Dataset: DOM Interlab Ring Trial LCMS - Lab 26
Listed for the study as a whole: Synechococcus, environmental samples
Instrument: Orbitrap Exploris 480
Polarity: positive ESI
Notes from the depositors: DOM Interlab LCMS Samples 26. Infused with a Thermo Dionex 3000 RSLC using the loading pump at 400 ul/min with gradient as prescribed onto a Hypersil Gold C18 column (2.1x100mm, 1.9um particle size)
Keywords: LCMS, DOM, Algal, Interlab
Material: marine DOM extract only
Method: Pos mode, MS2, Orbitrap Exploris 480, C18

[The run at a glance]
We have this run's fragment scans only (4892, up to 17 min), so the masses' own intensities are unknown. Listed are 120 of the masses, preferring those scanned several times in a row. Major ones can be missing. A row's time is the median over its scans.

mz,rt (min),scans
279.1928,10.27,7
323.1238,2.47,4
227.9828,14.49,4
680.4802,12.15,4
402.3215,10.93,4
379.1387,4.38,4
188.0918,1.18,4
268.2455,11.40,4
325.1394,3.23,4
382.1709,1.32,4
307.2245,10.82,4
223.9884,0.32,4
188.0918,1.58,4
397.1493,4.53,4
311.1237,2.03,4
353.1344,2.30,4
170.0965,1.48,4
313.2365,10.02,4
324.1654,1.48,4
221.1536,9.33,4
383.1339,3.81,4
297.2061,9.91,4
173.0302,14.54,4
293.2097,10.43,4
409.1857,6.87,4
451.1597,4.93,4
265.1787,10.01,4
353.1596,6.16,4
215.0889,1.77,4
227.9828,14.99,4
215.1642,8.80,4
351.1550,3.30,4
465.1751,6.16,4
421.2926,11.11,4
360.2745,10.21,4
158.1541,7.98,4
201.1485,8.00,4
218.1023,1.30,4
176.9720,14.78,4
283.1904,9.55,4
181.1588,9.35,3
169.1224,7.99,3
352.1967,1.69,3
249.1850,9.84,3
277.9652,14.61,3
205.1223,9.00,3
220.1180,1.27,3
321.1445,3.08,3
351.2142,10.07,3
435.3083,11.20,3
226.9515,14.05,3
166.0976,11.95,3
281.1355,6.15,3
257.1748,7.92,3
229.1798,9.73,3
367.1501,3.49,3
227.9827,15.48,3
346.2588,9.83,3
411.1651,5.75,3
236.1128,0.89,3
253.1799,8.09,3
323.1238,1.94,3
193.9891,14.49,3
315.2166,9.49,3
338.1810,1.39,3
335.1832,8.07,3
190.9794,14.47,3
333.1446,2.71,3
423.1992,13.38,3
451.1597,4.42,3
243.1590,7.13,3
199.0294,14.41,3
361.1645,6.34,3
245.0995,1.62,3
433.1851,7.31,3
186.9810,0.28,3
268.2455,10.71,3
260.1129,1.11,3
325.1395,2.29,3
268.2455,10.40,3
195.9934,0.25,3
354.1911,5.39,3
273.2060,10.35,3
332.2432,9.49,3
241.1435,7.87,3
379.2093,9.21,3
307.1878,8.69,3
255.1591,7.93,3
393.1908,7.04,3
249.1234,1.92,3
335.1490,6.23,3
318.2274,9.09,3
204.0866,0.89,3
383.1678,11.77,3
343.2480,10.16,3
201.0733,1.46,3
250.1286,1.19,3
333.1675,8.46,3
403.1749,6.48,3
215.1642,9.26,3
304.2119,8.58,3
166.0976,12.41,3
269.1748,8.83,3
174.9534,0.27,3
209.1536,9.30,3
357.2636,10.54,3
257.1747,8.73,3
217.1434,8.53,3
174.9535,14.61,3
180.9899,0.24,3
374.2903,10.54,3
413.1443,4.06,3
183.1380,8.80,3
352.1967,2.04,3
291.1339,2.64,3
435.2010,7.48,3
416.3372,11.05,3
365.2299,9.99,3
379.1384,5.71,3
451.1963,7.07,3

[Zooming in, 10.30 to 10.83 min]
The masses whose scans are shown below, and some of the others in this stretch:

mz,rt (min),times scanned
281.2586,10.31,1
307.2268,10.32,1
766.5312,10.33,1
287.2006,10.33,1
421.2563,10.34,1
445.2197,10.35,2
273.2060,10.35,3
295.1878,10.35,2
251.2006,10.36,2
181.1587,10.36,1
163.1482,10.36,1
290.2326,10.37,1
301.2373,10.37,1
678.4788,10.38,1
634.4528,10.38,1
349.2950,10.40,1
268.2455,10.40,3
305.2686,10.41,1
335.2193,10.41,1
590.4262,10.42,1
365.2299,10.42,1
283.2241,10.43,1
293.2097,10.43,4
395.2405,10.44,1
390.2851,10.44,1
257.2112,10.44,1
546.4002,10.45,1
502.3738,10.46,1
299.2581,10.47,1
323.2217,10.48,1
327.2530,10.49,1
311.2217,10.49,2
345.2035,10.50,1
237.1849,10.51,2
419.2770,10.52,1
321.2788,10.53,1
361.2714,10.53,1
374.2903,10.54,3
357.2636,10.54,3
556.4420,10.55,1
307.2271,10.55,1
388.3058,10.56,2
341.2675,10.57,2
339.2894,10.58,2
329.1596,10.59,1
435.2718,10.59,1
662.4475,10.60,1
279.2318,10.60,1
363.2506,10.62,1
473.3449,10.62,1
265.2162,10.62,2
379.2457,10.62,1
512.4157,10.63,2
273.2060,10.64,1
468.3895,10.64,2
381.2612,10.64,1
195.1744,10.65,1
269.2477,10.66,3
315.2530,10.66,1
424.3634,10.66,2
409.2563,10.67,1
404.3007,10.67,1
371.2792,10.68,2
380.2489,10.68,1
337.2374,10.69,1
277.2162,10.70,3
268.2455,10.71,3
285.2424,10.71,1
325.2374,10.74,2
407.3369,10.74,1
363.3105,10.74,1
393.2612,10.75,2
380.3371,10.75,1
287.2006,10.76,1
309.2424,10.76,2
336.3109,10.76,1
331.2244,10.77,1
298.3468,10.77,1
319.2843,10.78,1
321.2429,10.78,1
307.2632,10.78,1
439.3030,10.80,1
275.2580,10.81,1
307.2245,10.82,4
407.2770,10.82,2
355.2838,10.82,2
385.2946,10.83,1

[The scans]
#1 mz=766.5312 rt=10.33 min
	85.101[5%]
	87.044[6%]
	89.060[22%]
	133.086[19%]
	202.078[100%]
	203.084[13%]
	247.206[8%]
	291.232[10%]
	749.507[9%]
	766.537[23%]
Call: Likely CCCCCCCCCc1ccc(OCCOCCOCCOCCOCCOCCOCCOCCOCCOCCOCCOCCO)cc1 (C39H72O13, [M+NH4]+). (p = 0.72).
Possible structures for C39H72O13 [M+NH4]+ (probability): CCCCCCCCCc1ccc(OCCOCCOCCOCCOCCOCCOCCOCCOCCOCCOCCOCCO)cc1 72%; none of these 28%

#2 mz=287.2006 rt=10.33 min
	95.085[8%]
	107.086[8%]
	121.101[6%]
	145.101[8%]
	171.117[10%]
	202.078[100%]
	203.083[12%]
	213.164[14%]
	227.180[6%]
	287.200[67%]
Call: C19H27O2+; most likely C19H26O2 as [M+H]+. No structure assigned.

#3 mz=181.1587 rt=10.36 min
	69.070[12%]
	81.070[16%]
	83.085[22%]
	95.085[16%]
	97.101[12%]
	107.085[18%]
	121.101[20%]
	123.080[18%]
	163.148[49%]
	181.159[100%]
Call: Assigned product ions: 163.148 C12H19+, 83.085 C6H11+. Ion formula C12H21O+; adduct and structure open. (p = 1.00)

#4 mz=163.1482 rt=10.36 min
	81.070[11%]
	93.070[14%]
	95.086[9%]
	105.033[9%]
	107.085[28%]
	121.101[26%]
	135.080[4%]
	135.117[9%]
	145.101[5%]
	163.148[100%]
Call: Ion formula C12H19+; adduct and structure open. (p = 1.00)

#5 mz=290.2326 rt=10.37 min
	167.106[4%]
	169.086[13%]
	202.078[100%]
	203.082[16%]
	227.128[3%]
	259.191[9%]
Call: Best ion formula, uncertain: C15H32NO4+. Another ion of the same compound would help confirm this. Much of the strong signal is not assigned to this ion.

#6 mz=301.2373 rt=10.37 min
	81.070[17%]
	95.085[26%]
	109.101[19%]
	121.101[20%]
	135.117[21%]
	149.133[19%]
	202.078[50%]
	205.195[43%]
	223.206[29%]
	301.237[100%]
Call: C17H33O4+; most likely C17H32O4 as [M+H]+. No structure assigned. (p = 0.92)

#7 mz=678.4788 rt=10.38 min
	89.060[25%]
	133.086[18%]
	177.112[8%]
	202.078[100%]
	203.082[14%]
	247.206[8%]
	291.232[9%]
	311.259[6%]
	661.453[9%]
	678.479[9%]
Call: Fragment formulas: 661.453 C35H65O11+, 291.232 C19H31O2+, 133.086 C6H13O3+, 89.060 C4H9O2+. C35H68NO11+; most likely C35H64O11 as [M+NH4]+. No structure assigned. (p = 0.94).
Possible structures for C35H64O11 [M+NH4]+ (probability): CCCCCCCCCc1ccc(OCCOCCOCCOCCOCCOCCOCCOCCOCCOCCO)cc1 17%; CCCCCCC(C)(C)c1ccc(OCCOCCOCCOCCOCCOCCOCCOCCOCCOCCO)cc1 4%; none of these 79%

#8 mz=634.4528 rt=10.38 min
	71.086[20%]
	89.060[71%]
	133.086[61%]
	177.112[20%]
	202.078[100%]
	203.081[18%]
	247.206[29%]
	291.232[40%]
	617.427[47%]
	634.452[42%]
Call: Likely Nonoxynol-9, CCCCCCCCCc1ccc(OCCOCCOCCOCCOCCOCCOCCOCCOCCO)cc1 (C33H60O10, [M+NH4]+). (p = 0.78).
Possible structures for C33H60O10 [M+NH4]+ (probability): Nonoxynol-9, CCCCCCCCCc1ccc(OCCOCCOCCOCCOCCOCCOCCOCCOCCO)cc1 78%; CCCCCCC(C)(C)c1ccc(OCCOCCOCCOCCOCCOCCOCCOCCOCCO)cc1 7%; CCCCCCCCCc1ccccc1OCCOCCOCCOCCOCCOCCOCCOCCOCCO 4%; CCC(C)CCC(CC)c1ccc(OCCOCCOCCOCCOCCOCCOCCOCCOCCO)cc1 4%; none of these 7%

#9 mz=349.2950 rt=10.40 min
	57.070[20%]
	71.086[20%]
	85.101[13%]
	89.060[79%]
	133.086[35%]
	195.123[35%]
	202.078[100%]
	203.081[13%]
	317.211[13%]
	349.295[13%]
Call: C19H41O5+; most likely C19H40O5 as [M+H]+. No structure assigned. (p = 0.81)

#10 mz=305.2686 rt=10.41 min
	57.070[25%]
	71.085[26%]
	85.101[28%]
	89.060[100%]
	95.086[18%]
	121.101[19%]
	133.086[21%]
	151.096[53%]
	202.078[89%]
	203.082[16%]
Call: Fragment formulas: 151.096 C6H15O4+, 85.101 C6H13+. C17H37O4+; most likely C17H36O4 as [M+H]+. No structure assigned. (p = 0.84). Likely class: Organooxygen compounds.
Possible structures for C17H36O4 [M+H]+ (probability): 2-[2-(2-undecoxyethoxy)ethoxy]ethanol, CCCCCCCCCCCOCCOCCOCCO 20%; 2-[2-[2-(4-methyldecoxy)ethoxy]ethoxy]ethanol, CCCCCCC(C)CCCOCCOCCOCCO 7%; 2-[2-[2-(8-methyldecoxy)ethoxy]ethoxy]ethanol, CCC(C)CCCCCCCOCCOCCOCCO 4%; none of these 69%

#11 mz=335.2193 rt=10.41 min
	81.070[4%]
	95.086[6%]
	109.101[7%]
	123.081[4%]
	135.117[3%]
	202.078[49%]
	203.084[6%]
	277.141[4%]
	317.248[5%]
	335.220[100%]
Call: Ion formula C18H32NaO4+; adduct and structure open. Another ion of the same compound would help confirm this.

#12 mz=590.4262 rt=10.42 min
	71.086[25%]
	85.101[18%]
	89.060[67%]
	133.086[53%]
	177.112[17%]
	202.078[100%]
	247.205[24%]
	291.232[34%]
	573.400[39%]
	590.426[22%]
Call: Fragments: 573.400 C31H57O9+, 291.232 C19H31O2+, 247.205 C17H27O+, 71.086 C5H11+. [M+NH4]+ of C31H56O9; a weak lead is CCCCCCCCCc1ccc(OCCOCCOCCOCCOCCOCCOCCOCCO)cc1 or something close to it. (p = 0.52).
Possible structures for C31H56O9 [M+NH4]+ (probability): CCCCCCCCCc1ccc(OCCOCCOCCOCCOCCOCCOCCOCCO)cc1 34%; CCCCCCC(C)(C)c1ccc(OCCOCCOCCOCCOCCOCCOCCOCCO)cc1 4%; none of these 62%

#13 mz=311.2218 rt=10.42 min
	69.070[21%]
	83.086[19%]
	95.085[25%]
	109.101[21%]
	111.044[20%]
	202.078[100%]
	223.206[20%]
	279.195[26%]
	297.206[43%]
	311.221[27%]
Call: Peaks explained: 297.206 C17H29O4+, 279.195 C17H27O3+, 111.044 C6H7O2+, 109.101 C8H13+, 95.085 C7H11+, 69.070 C5H9+. Ion formula C18H31O4+; adduct and structure open. (p = 0.99)

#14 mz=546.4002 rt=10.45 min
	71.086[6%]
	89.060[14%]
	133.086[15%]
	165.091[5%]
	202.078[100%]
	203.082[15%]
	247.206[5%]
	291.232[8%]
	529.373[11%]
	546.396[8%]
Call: C29H56NO8+; most likely C29H52O8 as [M+NH4]+. No structure assigned. (p = 0.99).
Possible structures for C29H52O8 [M+NH4]+ (probability): CCCCCCC(C)(C)c1ccc(OCCOCCOCCOCCOCCOCCOCCO)cc1 10%; CCCCCCCCCc1ccc(OCCOCCOCCOCCOCCOCCOCCO)cc1 10%; none of these 80%

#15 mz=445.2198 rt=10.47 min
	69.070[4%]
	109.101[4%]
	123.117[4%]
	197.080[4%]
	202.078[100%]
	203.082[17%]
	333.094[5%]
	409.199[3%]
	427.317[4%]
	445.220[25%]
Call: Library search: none. No confident formula.

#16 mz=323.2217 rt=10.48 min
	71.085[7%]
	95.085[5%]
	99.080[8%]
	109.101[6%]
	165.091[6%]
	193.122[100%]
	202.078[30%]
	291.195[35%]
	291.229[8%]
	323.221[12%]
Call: Assigned ions: 291.195 C18H27O3+, 193.122 C12H17O2+, 165.091 C10H13O2+, 109.101 C8H13+, 99.080 C6H11O+, 71.085 C5H11+. C19H31O4+; most likely C19H30O4 as [M+H]+. No structure assigned. (p = 0.87)

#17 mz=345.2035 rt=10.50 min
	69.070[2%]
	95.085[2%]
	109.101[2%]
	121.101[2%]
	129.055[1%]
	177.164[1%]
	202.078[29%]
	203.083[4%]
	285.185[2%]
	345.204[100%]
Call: Appears at about the same time as scan 16, and the two masses fit one molecule, C19H30O4, as [M+H]+ there and [M+Na]+ here. That would make the ion C19H30NaO4+.

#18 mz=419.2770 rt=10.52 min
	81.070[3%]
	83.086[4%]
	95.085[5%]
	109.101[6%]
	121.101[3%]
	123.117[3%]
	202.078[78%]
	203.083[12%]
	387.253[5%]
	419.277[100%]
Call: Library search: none. Ranked ion formulas (unconfirmed): C23H40NaO5+, score 0.10. Small ions: 109.101 C8H13+, 95.085 C7H11+.

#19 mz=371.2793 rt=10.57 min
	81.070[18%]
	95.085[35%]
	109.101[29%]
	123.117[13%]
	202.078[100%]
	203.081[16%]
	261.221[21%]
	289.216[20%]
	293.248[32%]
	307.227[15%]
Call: C21H39O5+; most likely C21H38O5 as [M+H]+. No structure assigned. (p = 0.86)

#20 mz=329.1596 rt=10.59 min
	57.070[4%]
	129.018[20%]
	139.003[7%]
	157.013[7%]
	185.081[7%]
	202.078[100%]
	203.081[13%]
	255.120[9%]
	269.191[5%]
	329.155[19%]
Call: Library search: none. Ranked ion formulas (unconfirmed): C16H25O7+, score 0.19. Small ions: 157.013 C6H5O5+, 129.018 C5H5O4+.

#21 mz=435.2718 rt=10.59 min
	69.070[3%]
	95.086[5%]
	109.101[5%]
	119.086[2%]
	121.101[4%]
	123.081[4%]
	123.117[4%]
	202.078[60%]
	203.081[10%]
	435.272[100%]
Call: Best ion formula, uncertain: C23H40NaO6+. This spectrum alone may not be enough to confirm it.

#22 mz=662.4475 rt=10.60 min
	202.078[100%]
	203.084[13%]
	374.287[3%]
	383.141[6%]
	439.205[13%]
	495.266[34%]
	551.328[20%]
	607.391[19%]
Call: Best ion formula, uncertain: C34H64NO11+. This spectrum alone may not be enough to confirm it. (p = 0.66).
Possible structures for C34H60O11 [M+NH4]+ (probability): CCCCCCCCCc1ccc(OCCOCCOCCOCCOCCOCCOCCOCCOCCOC=O)cc1 (in silico) 11%; none of these 89%

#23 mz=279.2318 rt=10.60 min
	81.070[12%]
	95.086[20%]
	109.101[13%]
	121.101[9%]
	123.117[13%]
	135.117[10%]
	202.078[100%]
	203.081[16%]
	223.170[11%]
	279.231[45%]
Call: Ion formula C18H31O2+; adduct and structure open.

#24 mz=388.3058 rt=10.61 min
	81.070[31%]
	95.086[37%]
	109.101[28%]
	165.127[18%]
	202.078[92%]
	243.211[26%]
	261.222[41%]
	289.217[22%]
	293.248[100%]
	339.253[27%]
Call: C21H42NO5+; most likely C21H38O5 as [M+NH4]+. No structure assigned. (p = 0.87)

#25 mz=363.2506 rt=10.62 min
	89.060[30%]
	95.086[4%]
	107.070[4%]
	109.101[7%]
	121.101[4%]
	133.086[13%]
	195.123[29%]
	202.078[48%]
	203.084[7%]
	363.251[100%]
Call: Best ion formula, uncertain: C20H36NaO4+.

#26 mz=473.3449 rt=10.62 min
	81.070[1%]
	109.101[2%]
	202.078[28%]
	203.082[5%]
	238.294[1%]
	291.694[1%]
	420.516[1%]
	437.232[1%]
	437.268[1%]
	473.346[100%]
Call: Best ion formula, uncertain: C24H50NaO7+. Another ion of the same compound would help confirm this.

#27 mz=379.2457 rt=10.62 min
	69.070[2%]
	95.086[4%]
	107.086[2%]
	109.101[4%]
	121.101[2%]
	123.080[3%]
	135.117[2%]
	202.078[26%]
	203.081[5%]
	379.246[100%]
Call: Ion formula C20H36NaO5+; adduct and structure open. Another ion of the same compound would help confirm this.

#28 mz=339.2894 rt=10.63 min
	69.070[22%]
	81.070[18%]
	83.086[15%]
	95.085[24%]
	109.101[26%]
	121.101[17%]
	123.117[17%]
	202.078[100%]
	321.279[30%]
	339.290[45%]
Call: Assigned ions: 321.279 C21H37O2+, 109.101 C8H13+, 95.085 C7H11+, 69.070 C5H9+. Ion formula C21H39O3+; adduct and structure open. (p = 1.00)

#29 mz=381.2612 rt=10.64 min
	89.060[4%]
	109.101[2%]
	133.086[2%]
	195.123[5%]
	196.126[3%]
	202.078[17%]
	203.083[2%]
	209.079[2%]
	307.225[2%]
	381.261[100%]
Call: Best ion formula, uncertain: C20H38NaO5+. Another ion of the same compound would help confirm this.

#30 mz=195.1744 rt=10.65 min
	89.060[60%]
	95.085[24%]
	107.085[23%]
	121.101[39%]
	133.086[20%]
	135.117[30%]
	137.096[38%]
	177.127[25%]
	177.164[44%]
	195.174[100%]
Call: Ion formula C13H23O+; adduct and structure open. (p = 1.00)

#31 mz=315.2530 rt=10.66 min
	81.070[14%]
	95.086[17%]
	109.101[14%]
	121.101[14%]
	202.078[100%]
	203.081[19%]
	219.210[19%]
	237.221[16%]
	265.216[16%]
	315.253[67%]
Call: Best ion formula, uncertain: C18H35O4+. (p = 0.56)

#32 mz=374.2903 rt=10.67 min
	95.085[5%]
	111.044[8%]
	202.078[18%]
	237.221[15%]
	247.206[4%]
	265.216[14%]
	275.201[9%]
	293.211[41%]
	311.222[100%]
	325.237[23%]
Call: Assigned product ions: 325.237 C19H33O4+, 311.222 C18H31O4+, 293.211 C18H29O3+, 275.201 C18H27O2+, 265.216 C17H29O2+, 237.221 C16H29O+. Ion formula C20H40NO5+; adduct and structure open. (p = 0.99)

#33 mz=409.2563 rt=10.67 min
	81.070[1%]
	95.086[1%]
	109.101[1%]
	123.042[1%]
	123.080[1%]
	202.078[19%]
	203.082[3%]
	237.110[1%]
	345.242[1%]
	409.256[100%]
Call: Ion formula C21H38NaO6+; adduct and structure open. Another ion of the same compound would help confirm this.

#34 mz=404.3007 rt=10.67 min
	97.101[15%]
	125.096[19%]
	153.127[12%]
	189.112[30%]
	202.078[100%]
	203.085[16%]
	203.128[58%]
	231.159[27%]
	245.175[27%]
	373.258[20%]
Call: Peaks explained: 231.159 C12H23O4+, 203.128 C10H19O4+, 189.112 C9H17O4+. C21H42NO6+; most likely C21H38O6 as [M+NH4]+. No structure assigned. (p = 0.86)

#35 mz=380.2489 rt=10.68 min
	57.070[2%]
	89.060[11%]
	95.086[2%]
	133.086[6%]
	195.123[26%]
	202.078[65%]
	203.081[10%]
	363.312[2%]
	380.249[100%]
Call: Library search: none. No confident formula. Small ions: 133.086 C6H13O3+, 89.060 C4H9O2+. Often a marker: 89.060 (polyethylene glycol unit); isomers are possible.

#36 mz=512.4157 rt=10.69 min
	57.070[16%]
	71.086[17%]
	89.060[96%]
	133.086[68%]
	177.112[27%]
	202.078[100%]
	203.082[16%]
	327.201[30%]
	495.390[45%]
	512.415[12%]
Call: Fragment formulas: 133.086 C6H13O3+, 89.060 C4H9O2+. Ion formula C26H58NO8+; adduct and structure open. (p = 1.00) Likely class: Organooxygen compounds.

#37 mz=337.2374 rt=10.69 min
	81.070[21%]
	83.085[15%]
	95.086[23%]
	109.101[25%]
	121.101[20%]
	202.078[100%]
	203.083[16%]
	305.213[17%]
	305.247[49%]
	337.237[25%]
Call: Assigned product ions: 121.101 C9H13+, 109.101 C8H13+, 95.086 C7H11+, 83.085 C6H11+, 81.070 C6H9+. C20H33O4+; most likely C20H32O4 as [M+H]+. No structure assigned.

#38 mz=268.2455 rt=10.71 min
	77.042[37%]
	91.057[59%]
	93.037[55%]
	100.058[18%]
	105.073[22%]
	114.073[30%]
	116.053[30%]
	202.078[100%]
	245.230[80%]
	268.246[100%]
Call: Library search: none. No confident formula.

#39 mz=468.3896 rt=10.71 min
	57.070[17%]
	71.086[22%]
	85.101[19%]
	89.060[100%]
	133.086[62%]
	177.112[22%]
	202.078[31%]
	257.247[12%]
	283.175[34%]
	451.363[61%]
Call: Assigned product ions: 451.363 C24H51O7+, 283.175 C12H27O7+, 71.086 C5H11+. [M+NH4]+ of C24H50O7; a weak lead is Hexaethylene glycol monododecyl ether, CCCCCCCCCCCCOCCOCCOCCOCCOCCOCCO or something close to it. (p = 0.64) Likely class: Organooxygen compounds.

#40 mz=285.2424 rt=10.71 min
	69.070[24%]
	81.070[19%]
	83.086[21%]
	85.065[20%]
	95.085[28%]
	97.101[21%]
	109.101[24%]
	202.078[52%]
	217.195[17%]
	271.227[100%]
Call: Fragments: 271.227 C16H31O3+, 109.101 C8H13+, 95.085 C7H11+, 69.070 C5H9+. C17H33O3+; most likely C17H32O3 as [M+H]+. No structure assigned. (p = 0.91).
Possible structures for C17H32O3 [M+H]+ (probability): methyl 12-oxohexadecanoate, CCCCC(=O)CCCCCCCCCCC(=O)OC 10%; methyl 11-oxohexadecanoate, CCCCCC(=O)CCCCCCCCCC(=O)OC 3%; none of these 87%

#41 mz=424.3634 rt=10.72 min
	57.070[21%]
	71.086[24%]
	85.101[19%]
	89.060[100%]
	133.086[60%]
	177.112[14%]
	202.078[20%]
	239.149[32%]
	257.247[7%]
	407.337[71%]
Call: Fragment formulas: 407.337 C22H47O6+, 239.149 C10H23O6+, 71.086 C5H11+. [M+NH4]+ of C22H46O6; probably Laureth-5, CCCCCCCCCCCCOCCOCCOCCOCCOCCO or a near isomer. (p = 0.74) Likely class: Organooxygen compounds.

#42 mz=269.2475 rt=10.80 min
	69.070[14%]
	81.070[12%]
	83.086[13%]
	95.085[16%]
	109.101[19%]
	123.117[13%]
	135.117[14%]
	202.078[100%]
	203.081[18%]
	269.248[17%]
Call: C17H33O2+; most likely C17H32O2 as [M+H]+. No structure assigned.

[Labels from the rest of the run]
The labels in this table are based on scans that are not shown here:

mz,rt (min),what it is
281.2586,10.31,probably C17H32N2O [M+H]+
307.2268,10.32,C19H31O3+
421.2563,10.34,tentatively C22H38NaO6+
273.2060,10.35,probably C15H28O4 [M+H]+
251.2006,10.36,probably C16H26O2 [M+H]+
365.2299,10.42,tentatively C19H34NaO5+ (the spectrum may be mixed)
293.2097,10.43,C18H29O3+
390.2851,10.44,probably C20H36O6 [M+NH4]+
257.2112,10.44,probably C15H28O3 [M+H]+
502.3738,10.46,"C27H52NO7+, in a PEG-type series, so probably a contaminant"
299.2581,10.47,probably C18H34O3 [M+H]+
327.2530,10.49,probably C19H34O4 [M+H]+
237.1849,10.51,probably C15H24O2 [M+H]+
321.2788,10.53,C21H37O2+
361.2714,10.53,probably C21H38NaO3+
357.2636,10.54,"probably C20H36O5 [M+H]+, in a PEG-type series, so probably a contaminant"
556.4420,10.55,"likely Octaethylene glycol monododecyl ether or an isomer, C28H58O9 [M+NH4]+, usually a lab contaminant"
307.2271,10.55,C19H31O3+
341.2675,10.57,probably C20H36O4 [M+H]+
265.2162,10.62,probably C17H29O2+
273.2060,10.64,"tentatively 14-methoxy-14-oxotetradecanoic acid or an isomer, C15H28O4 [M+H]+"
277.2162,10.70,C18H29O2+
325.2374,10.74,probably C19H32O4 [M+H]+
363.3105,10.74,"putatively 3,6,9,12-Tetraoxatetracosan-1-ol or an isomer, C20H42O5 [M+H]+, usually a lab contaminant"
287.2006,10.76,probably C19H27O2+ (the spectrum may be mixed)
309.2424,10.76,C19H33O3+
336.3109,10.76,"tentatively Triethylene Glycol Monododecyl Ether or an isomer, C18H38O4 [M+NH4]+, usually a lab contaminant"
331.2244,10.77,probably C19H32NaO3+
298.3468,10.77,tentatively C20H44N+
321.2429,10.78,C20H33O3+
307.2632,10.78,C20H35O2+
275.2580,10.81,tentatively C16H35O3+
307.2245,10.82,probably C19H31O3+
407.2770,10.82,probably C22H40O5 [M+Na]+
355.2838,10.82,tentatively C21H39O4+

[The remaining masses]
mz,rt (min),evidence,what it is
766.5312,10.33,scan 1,"likely CCCCCCCCCc1ccc(OCCOCCOCCOCCOCCOCCOCCOCCOCCOCCOCCOCCO)cc1, C39H72O13 [M+NH4]+, usually a lab contaminant"
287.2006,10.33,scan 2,probably C19H26O2 [M+H]+
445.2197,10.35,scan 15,not assigned
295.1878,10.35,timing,probably [M+Na]+ of the molecule that gives 273.2060 (C15H28O4)
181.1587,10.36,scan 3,C12H21O+
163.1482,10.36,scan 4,C12H19+
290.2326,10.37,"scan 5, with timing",probably [M+NH4]+ of the molecule that gives 273.2060 (C15H28O4)
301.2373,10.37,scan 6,probably C17H32O4 [M+H]+
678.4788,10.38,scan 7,"probably C35H64O11 [M+NH4]+, in a PEG-type series, so probably a contaminant"
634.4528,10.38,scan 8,"likely Nonoxynol-9, C33H60O10 [M+NH4]+, usually a lab contaminant"
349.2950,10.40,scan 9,probably C19H40O5 [M+H]+
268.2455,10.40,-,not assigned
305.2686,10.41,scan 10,probably C17H36O4 [M+H]+
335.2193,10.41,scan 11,probably C18H32NaO4+
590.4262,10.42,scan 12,"tentatively CCCCCCCCCc1ccc(OCCOCCOCCOCCOCCOCCOCCOCCO)cc1 or an isomer, C31H56O9 [M+NH4]+, usually a lab contaminant"
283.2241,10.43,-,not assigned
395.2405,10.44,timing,probably [M+Na]+ of the molecule that gives 390.2851 (C20H36O6)
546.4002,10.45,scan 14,"probably C29H52O8 [M+NH4]+, in a PEG-type series, so probably a contaminant"
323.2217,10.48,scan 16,probably C19H30O4 [M+H]+
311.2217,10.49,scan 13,C18H31O4+
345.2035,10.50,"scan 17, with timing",probably [M+Na]+ of the molecule that gives 323.2217 (C19H30O4)
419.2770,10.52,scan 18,not assigned
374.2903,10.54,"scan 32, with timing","probably [M+NH4]+ of the molecule that gives 357.2636 (C20H36O5), in a PEG-type series, so probably a contaminant"
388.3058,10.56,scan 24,probably C21H38O5 [M+NH4]+
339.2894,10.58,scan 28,C21H39O3+
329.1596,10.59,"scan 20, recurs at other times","not assigned (perhaps background, or a peak's tail)"
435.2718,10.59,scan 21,tentatively C23H40NaO6+
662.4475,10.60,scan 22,tentatively C34H64NO11+
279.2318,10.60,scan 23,probably C18H31O2+
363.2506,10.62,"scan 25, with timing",probably [M+Na]+ of the molecule that gives 341.2675 (C20H36O4)
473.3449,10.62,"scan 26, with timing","probably [M+Na]+ of the molecule that gives 468.3895 (tentatively Hexaethylene glycol monododecyl ether or an isomer), usually a lab contaminant"
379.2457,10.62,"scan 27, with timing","probably [M+Na]+ of the molecule that gives 357.2636 (C20H36O5), in a PEG-type series, so probably a contaminant"
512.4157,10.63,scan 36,"C26H58NO8+, in a PEG-type series, so probably a contaminant"
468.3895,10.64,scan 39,"tentatively Hexaethylene glycol monododecyl ether or an isomer, C24H50O7 [M+NH4]+, usually a lab contaminant"
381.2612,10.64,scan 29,tentatively C20H38NaO5+
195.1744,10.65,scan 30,C13H23O+
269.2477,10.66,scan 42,probably C17H32O2 [M+H]+
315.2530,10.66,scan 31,tentatively C18H35O4+
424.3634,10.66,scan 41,"likely Laureth-5 or an isomer, C22H46O6 [M+NH4]+, usually a lab contaminant"
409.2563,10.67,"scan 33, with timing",probably [M+Na]+ of the molecule that gives 404.3007 (C21H38O6)
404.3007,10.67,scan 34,probably C21H38O6 [M+NH4]+
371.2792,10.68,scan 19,probably C21H38O5 [M+H]+
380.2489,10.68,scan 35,not assigned
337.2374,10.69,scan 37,probably C20H32O4 [M+H]+
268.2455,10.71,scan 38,not assigned
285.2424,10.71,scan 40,probably C17H32O3 [M+H]+
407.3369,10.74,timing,"probably [M+H]+ of the molecule that gives 424.3634 (likely Laureth-5 or an isomer), usually a lab contaminant"
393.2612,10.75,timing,probably [M+Na]+ of the molecule that gives 371.2792 (C21H38O5)
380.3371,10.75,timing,"probably [M+NH4]+ of the molecule that gives 363.3105 (putatively 3,6,9,12-Tetraoxatetracosan-1-ol or an isomer), usually a lab contaminant"
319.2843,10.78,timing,"probably [M+H]+ of the molecule that gives 336.3109 (tentatively Triethylene Glycol Monododecyl Ether or an isomer), usually a lab contaminant"
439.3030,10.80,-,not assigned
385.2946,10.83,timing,probably [M+H]+ of the molecule that gives 407.2770 (C22H40O5)

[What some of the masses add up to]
- At 10.35 min, 3 masses probably come from one molecule, C15H28O4: 273.2060 [M+H]+, 295.1878 [M+Na]+ and 290.2326 [M+NH4]+.
- At 10.44 min, 2 masses probably come from one molecule, C20H36O6: 390.2851 [M+NH4]+ and 395.2405 [M+Na]+.
- At 10.48 min, 2 masses probably come from one molecule, C19H30O4: 323.2217 [M+H]+ and 345.2035 [M+Na]+.
- At 10.54 min, 3 masses probably come from one molecule, C20H36O5, in a PEG-type series, so probably a contaminant: 357.2636 [M+H]+, 379.2457 [M+Na]+ and 374.2903 [M+NH4]+.
- At 10.57 min, 2 masses probably come from one molecule, C20H36O4: 341.2675 [M+H]+ and 363.2506 [M+Na]+.
- At 10.64 min, 2 masses probably come from one molecule, tentatively Hexaethylene glycol monododecyl ether or an isomer (C24H50O7), usually a lab contaminant: 468.3895 [M+NH4]+ and 473.3449 [M+Na]+.
- At 10.66 min, 2 masses probably come from one molecule, likely Laureth-5 or an isomer (C22H46O6), usually a lab contaminant: 424.3634 [M+NH4]+ and 407.3369 [M+H]+.
- At 10.67 min, 2 masses probably come from one molecule, C21H38O6: 404.3007 [M+NH4]+ and 409.2563 [M+Na]+.
- At 10.68 min, 2 masses probably come from one molecule, C21H38O5: 371.2792 [M+H]+ and 393.2612 [M+Na]+.
- At 10.74 min, 2 masses probably come from one molecule, putatively 3,6,9,12-Tetraoxatetracosan-1-ol or an isomer (C20H42O5), usually a lab contaminant: 363.3105 [M+H]+ and 380.3371 [M+NH4]+.
- At 10.76 min, 2 masses probably come from one molecule, tentatively Triethylene Glycol Monododecyl Ether or an isomer (C18H38O4), usually a lab contaminant: 336.3109 [M+NH4]+ and 319.2843 [M+H]+.
- At 10.82 min, 2 masses probably come from one molecule, C22H40O5: 407.2770 [M+Na]+ and 385.2946 [M+H]+.